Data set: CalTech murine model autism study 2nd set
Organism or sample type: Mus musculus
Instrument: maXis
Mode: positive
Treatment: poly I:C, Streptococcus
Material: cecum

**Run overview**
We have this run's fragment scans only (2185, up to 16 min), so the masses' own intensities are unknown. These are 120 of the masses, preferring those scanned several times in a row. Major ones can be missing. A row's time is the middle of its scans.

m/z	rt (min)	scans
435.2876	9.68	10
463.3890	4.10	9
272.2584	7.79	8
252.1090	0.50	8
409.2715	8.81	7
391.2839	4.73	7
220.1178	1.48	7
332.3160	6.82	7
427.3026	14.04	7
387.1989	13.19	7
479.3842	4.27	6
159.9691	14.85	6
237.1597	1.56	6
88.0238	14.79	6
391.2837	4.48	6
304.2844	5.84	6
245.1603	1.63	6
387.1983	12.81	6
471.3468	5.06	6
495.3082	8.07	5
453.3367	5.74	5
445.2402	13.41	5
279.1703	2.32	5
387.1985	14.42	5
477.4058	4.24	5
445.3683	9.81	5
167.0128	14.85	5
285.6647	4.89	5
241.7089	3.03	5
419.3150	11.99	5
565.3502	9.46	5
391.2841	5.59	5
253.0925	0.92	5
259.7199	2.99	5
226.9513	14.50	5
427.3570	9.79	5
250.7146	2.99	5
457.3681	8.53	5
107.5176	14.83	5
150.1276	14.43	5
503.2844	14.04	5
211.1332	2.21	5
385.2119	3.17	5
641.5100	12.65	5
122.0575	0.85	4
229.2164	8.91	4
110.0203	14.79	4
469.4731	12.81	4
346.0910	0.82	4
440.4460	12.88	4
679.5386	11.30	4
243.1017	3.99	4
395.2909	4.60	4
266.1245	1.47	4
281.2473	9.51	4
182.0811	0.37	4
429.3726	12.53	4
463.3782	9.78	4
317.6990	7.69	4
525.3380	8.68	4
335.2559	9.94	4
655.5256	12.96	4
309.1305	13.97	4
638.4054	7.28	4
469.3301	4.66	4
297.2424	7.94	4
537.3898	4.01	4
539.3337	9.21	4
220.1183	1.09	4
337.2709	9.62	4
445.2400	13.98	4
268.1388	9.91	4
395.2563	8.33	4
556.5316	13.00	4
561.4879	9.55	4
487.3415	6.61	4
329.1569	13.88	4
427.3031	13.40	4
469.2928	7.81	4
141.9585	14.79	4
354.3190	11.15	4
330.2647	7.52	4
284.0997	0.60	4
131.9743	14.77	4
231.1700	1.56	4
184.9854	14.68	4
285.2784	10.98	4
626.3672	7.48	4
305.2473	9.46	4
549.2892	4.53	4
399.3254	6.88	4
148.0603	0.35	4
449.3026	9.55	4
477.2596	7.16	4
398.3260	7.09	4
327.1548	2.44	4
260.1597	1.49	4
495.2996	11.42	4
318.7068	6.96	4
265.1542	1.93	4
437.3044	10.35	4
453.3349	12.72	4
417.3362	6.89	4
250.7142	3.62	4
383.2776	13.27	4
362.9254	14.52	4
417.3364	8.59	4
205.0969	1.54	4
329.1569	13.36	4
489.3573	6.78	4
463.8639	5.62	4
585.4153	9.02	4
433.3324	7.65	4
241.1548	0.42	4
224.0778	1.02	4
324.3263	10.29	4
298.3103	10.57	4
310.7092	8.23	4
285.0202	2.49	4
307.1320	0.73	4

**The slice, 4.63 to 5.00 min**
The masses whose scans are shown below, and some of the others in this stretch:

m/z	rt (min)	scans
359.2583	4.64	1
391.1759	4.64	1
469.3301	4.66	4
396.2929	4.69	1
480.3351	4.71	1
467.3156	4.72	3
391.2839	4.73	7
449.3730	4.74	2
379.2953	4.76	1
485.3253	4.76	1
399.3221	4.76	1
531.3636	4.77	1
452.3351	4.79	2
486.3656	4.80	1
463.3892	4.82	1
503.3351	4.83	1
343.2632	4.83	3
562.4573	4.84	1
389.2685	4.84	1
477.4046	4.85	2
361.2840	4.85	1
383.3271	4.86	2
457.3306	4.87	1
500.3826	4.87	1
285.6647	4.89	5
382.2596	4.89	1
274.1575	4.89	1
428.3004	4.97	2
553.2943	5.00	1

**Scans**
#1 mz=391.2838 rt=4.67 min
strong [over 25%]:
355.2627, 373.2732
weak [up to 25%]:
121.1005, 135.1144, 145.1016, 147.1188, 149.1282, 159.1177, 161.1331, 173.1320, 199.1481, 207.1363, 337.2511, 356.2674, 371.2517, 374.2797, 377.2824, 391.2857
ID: Composition C24H39O4+; not identified further. Confidence 1.00.
Fragment ions:
  m/z 121.1005 C9H13+
  m/z 145.1016 C11H13+
  m/z 159.1177 C12H15+
  m/z 161.1331 C12H17+
  m/z 173.1320 C13H17+
  m/z 199.1481 C15H19+ (loss of C9H20O4)
  m/z 337.2511 C24H33O+ (loss of 3 H2O)
  m/z 355.2627 C24H35O2+ (loss of 2 H2O)
  m/z 373.2732 C24H37O3+ (loss of H2O)
  m/z 374.2797 C24H38O3+•
  m/z 391.2857 C24H39O4+ (precursor)

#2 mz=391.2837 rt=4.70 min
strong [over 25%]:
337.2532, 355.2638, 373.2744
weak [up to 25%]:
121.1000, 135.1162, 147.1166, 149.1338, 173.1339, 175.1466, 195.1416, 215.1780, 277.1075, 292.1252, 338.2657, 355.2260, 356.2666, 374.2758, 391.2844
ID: Composition C24H39O4+; not identified further. Confidence 1.00.
Fragment ions:
  m/z 135.1162 C10H15+
  m/z 147.1166 C11H15+
  m/z 149.1338 C11H17+
  m/z 173.1339 C13H17+
  m/z 337.2532 C24H33O+ (loss of 3 H2O)
  m/z 355.2638 C24H35O2+ (loss of 2 H2O)
  m/z 373.2744 C24H37O3+ (loss of H2O)
  m/z 391.2844 C24H39O4+ (precursor)

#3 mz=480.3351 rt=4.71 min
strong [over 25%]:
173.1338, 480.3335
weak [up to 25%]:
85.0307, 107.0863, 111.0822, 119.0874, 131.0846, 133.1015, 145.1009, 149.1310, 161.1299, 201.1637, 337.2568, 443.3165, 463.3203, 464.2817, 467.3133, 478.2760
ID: Fragments with one fitting formula: 173.1338 C13H17+, 133.1015 C10H13+, 107.0863 C8H11+.

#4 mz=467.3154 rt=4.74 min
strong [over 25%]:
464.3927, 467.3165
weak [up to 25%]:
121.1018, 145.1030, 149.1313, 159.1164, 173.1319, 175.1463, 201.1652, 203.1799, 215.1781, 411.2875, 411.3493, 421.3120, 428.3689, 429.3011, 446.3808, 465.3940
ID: Tentative composition C30H43O4+.

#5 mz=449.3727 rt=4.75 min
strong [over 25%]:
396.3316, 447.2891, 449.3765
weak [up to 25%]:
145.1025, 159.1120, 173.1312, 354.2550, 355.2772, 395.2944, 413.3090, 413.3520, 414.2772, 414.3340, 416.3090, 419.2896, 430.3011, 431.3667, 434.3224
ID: Tentative composition C27H49N2O3+. A better scan would help confirm this.

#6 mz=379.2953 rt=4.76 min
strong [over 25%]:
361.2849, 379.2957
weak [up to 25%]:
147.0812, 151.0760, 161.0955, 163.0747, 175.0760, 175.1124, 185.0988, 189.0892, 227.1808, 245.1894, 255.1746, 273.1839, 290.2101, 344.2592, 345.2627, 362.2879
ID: Tentative composition C22H39N2O3+. Confidence 0.81.
Fragment ions:
  m/z 147.0812 C10H11O+
  m/z 163.0747 C10H11O2+
  m/z 175.0760 C11H11O2+
  m/z 175.1124 C12H15O+
  m/z 245.1894 C17H25O+ (loss of C5H14N2O2)
  m/z 344.2592 C22H34NO2+ (loss of H2O + NH3)
  m/z 361.2849 C22H37N2O2+ (loss of H2O)
  m/z 379.2957 C22H39N2O3+ (precursor)

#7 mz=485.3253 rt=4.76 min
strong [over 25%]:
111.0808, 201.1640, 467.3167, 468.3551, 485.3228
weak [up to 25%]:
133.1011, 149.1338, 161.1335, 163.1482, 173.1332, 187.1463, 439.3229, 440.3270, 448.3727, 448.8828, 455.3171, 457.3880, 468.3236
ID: C30H45O5+; most likely C30H44O5 as [M+H]+. No structure assigned. Confidence 0.76.
Fragment ions:
  m/z 111.0808 C7H11O+
  m/z 133.1011 C10H13+
  m/z 149.1338 C11H17+
  m/z 161.1335 C12H17+
  m/z 163.1482 C12H19+
  m/z 173.1332 C13H17+
  m/z 201.1640 C15H21+
  m/z 439.3229 C29H43O3+ (loss of CH2O2)
  m/z 440.3270 C29H44O3+•
  m/z 455.3171 C29H43O4+ (loss of CH2O)
  m/z 467.3167 C30H43O4+ (loss of H2O)
  m/z 468.3236 C30H44O4+•
  m/z 485.3228 C30H45O5+ (precursor)

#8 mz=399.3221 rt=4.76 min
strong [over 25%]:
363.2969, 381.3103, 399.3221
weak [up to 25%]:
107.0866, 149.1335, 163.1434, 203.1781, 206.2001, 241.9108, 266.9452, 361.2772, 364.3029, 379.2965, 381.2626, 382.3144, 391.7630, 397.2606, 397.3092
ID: Tentative composition C22H43N2O4+. A better scan would help confirm this.

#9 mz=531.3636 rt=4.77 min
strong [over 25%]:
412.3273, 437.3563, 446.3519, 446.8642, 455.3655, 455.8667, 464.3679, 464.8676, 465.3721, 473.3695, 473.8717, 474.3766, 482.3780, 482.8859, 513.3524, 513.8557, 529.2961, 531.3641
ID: Neutral losses: H2O to 513.3524.

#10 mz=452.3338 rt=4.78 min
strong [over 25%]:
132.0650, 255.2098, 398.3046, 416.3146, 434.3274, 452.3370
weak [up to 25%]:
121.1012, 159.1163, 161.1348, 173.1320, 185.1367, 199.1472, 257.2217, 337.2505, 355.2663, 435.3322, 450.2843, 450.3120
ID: C26H46NO5+; most likely C26H45NO5 as [M+H]+. No structure assigned. Confidence 0.82. Class: Steroids and steroid derivatives.
Fragment ions:
  m/z 121.1012 C9H13+
  m/z 132.0650 C5H10NO3+
  m/z 159.1163 C12H15+
  m/z 173.1320 C13H17+
  m/z 199.1472 C15H19+
  m/z 355.2663 C24H35O2+
  m/z 398.3046 C26H40NO2+ (loss of 3 H2O)
  m/z 416.3146 C26H42NO3+ (loss of 2 H2O)
  m/z 434.3274 C26H44NO4+ (loss of H2O)
  m/z 452.3370 C26H46NO5+ (precursor)

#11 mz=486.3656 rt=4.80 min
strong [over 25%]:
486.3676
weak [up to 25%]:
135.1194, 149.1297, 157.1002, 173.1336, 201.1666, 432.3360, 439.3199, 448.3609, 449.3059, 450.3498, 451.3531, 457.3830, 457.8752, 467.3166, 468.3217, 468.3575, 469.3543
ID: Tentative composition C29H48N3O3+. A better scan would help confirm this.

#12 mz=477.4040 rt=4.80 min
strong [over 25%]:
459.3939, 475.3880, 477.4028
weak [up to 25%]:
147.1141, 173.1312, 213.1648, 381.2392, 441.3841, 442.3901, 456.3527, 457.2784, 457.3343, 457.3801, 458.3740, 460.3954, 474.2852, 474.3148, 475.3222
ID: Composition C29H53N2O3+; not identified further. A better scan would help confirm this.

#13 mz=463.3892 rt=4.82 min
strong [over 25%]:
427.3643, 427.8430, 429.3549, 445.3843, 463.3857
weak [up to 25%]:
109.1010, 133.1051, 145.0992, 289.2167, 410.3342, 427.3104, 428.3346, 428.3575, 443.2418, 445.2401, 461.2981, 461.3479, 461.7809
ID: Fragments with one fitting formula: 109.1010 C8H13+.

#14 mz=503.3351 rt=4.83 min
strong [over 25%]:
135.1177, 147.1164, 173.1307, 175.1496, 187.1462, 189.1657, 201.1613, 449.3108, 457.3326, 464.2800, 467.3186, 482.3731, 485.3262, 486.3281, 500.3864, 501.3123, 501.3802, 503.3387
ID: Tentative composition C30H47O6+.

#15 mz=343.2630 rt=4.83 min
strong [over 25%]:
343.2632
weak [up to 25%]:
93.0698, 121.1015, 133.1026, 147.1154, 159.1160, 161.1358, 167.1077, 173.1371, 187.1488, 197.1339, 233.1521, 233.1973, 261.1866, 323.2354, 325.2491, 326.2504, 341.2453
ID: Tentative composition C23H35O2+.

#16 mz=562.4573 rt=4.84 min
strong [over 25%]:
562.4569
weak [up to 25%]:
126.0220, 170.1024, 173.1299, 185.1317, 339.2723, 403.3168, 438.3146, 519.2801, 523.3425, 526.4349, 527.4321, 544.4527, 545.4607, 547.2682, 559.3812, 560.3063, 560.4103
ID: Neutral losses: 2 H2O to 526.4349.

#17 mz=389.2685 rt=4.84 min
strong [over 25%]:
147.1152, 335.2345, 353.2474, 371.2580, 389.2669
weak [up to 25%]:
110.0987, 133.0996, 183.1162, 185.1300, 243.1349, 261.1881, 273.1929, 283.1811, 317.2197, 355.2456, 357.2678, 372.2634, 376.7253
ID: C24H37O4+; most likely C24H36O4 as [M+H]+. No structure assigned. Some main peaks are unassigned, so the spectrum may be mixed.

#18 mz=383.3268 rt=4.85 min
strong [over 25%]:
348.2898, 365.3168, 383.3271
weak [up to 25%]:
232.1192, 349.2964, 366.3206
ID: C22H43N2O3+; most likely C22H42N2O3 as [M+H]+. No structure assigned. Confidence 0.97.
Fragment ions:
  m/z 348.2898 C22H38NO2+ (loss of H2O + NH3)
  m/z 365.3168 C22H41N2O2+ (loss of H2O)
  m/z 383.3271 C22H43N2O3+ (precursor)

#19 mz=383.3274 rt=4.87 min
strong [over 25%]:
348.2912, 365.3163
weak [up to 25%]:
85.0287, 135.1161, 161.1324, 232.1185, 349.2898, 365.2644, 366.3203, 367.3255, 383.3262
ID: C22H43N2O3+; most likely C22H42N2O3 as [M+H]+. No structure assigned. Confidence 0.93.
Fragment ions:
  m/z 85.0287 C4H5O2+
  m/z 348.2912 C22H38NO2+ (loss of H2O + NH3)
  m/z 365.3163 C22H41N2O2+ (loss of H2O)
  m/z 383.3262 C22H43N2O3+ (precursor)

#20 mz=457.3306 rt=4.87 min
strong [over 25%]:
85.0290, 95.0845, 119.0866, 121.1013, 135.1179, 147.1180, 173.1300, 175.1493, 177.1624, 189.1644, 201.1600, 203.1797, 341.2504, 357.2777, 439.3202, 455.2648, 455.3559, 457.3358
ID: Tentative composition C29H45O4+. Confidence 0.87.
Fragment ions:
  m/z 85.0290 C4H5O2+
  m/z 95.0845 C7H11+
  m/z 119.0866 C9H11+
  m/z 121.1013 C9H13+
  m/z 135.1179 C10H15+
  m/z 147.1180 C11H15+
  m/z 175.1493 C13H19+
  m/z 189.1644 C14H21+
  m/z 203.1797 C15H23+
  m/z 341.2504 C23H33O2+ (loss of C6H12O2)
  m/z 357.2777 C24H37O2+ (loss of C5H8O2)
  m/z 439.3202 C29H43O3+ (loss of H2O)
  m/z 457.3358 C29H45O4+ (precursor)

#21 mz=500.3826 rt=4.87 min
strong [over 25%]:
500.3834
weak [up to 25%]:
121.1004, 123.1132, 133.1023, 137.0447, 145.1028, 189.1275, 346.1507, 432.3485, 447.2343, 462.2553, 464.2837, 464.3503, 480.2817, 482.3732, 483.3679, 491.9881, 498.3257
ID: Tentative composition C24H54NO9+. A better scan would help confirm this.

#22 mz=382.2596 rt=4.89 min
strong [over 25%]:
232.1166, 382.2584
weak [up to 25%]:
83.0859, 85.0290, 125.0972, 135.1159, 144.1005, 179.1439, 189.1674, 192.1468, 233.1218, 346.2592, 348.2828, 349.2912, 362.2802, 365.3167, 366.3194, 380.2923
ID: Tentative composition C21H36NO5+. Confidence 0.58. Class: Fatty Acyls.
Fragment ions:
  m/z 83.0859 C6H11+
  m/z 85.0290 C4H5O2+
  m/z 125.0972 C8H13O+
  m/z 135.1159 C10H15+
  m/z 179.1439 C12H19O+
  m/z 232.1166 C10H18NO5+ (loss of C11H18)
  m/z 382.2584 C21H36NO5+ (precursor)

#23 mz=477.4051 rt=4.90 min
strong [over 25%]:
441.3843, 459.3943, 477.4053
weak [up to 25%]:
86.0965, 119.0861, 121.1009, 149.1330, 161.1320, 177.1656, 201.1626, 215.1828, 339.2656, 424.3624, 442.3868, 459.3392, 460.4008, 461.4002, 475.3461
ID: C29H53N2O3+; most likely C29H52N2O3 as [M+H]+. No structure assigned. Confidence 0.94.
Possible structures for C29H52N2O3 [M+H]+ (probability):
  11% CC(CCC(=O)NCCCCCN)C1CCC2C3CCC4CC(O)CCC4(C)C3CC(O)C12C (in silico)
  89% none of these
Fragment ions:
  m/z 86.0965 C5H12N+
  m/z 119.0861 C9H11+
  m/z 121.1009 C9H13+
  m/z 149.1330 C11H17+
  m/z 161.1320 C12H17+
  m/z 201.1626 C15H21+
  m/z 339.2656 C19H35N2O3+ (loss of C10H18)
  m/z 441.3843 C29H49N2O+ (loss of 2 H2O)
  m/z 459.3943 C29H51N2O2+ (loss of H2O)
  m/z 460.4008 C29H52N2O2+•
  m/z 477.4053 C29H53N2O3+ (precursor)

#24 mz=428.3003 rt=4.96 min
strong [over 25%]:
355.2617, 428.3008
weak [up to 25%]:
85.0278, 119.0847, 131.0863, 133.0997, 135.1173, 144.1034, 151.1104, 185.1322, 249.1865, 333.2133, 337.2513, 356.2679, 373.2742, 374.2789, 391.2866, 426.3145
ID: Tentative composition C23H42NO6+. A better scan would help confirm this.

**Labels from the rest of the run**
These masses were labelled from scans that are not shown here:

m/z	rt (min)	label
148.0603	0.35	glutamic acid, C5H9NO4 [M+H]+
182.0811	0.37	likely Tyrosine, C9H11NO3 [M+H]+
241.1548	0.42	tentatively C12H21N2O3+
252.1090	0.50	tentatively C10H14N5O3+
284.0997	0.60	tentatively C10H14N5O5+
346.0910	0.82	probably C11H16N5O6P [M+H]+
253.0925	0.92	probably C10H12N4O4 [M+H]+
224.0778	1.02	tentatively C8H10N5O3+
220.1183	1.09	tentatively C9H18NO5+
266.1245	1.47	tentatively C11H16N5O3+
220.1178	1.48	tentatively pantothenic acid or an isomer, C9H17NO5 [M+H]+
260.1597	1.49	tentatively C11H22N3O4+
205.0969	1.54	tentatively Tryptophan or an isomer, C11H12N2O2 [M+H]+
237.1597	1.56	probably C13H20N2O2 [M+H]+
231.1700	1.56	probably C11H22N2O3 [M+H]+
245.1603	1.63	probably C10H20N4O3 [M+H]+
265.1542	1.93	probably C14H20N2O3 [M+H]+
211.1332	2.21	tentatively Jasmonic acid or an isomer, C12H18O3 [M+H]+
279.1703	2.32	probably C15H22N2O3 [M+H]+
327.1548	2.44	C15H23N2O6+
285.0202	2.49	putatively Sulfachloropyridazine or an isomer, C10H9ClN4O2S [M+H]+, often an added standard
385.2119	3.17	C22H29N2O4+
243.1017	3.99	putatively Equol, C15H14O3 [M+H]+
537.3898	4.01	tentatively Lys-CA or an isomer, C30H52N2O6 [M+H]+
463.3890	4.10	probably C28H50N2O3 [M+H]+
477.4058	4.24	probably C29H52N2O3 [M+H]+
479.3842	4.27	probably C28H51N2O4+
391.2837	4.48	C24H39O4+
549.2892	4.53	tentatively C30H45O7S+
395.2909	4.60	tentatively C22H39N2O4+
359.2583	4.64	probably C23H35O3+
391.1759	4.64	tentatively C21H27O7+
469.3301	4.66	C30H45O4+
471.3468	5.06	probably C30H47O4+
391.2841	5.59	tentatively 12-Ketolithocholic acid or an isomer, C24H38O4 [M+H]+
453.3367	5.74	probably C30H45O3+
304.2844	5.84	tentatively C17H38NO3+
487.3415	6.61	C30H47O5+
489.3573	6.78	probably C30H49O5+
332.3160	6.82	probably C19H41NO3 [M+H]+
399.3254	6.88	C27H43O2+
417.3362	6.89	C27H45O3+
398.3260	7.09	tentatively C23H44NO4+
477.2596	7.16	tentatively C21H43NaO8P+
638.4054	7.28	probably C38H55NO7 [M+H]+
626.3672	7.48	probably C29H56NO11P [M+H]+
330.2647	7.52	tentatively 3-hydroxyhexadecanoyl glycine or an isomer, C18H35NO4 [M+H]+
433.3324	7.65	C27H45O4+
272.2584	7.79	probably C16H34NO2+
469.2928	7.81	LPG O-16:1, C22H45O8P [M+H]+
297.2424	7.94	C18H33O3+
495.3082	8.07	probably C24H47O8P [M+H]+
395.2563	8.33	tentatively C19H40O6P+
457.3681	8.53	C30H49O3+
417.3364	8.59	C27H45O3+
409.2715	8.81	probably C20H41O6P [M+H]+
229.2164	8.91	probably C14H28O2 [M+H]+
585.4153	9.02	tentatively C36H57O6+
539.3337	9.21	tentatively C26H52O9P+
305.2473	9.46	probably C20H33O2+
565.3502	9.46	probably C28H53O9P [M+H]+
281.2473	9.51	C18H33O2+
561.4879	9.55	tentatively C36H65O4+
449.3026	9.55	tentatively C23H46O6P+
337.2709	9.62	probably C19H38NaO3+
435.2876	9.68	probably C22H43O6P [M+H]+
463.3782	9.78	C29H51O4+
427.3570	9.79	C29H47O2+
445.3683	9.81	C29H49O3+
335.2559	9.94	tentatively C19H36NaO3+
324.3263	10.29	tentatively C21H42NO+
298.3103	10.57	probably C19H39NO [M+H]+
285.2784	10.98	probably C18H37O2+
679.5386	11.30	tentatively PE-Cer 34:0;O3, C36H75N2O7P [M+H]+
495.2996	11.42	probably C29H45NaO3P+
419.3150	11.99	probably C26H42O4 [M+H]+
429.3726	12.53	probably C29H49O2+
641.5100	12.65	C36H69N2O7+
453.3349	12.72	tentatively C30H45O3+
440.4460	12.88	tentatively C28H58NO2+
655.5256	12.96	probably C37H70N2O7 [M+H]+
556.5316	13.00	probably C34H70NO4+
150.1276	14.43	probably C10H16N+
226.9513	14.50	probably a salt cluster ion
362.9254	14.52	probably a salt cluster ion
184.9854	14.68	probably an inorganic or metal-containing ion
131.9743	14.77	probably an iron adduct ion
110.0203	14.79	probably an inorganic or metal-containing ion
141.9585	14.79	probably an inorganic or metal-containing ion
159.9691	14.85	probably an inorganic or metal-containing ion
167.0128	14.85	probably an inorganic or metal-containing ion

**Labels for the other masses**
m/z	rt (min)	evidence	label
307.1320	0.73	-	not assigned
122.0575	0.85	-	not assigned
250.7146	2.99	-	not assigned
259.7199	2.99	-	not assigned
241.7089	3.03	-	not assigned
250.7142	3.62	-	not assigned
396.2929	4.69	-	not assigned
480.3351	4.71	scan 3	not assigned
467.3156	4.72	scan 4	tentatively C30H43O4+
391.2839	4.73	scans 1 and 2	C24H39O4+
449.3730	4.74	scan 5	tentatively C27H49N2O3+
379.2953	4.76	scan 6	tentatively C22H39N2O3+
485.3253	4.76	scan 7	probably C30H44O5 [M+H]+
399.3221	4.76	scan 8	tentatively C22H43N2O4+
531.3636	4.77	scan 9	not assigned
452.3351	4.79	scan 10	probably C26H45NO5 [M+H]+
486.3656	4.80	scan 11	tentatively C29H48N3O3+
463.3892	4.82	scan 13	not assigned
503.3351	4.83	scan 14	tentatively C30H47O6+
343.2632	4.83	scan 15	tentatively C23H35O2+
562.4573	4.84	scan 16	not assigned
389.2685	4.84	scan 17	probably C24H36O4 [M+H]+ (the spectrum may be mixed)
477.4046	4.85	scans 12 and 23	probably C29H52N2O3 [M+H]+
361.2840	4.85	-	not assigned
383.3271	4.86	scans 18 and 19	probably C22H42N2O3 [M+H]+
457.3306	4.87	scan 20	tentatively C29H45O4+
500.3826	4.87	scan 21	tentatively C24H54NO9+
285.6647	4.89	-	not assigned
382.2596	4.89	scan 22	tentatively C21H36NO5+
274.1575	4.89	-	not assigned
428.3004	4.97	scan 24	tentatively C23H42NO6+
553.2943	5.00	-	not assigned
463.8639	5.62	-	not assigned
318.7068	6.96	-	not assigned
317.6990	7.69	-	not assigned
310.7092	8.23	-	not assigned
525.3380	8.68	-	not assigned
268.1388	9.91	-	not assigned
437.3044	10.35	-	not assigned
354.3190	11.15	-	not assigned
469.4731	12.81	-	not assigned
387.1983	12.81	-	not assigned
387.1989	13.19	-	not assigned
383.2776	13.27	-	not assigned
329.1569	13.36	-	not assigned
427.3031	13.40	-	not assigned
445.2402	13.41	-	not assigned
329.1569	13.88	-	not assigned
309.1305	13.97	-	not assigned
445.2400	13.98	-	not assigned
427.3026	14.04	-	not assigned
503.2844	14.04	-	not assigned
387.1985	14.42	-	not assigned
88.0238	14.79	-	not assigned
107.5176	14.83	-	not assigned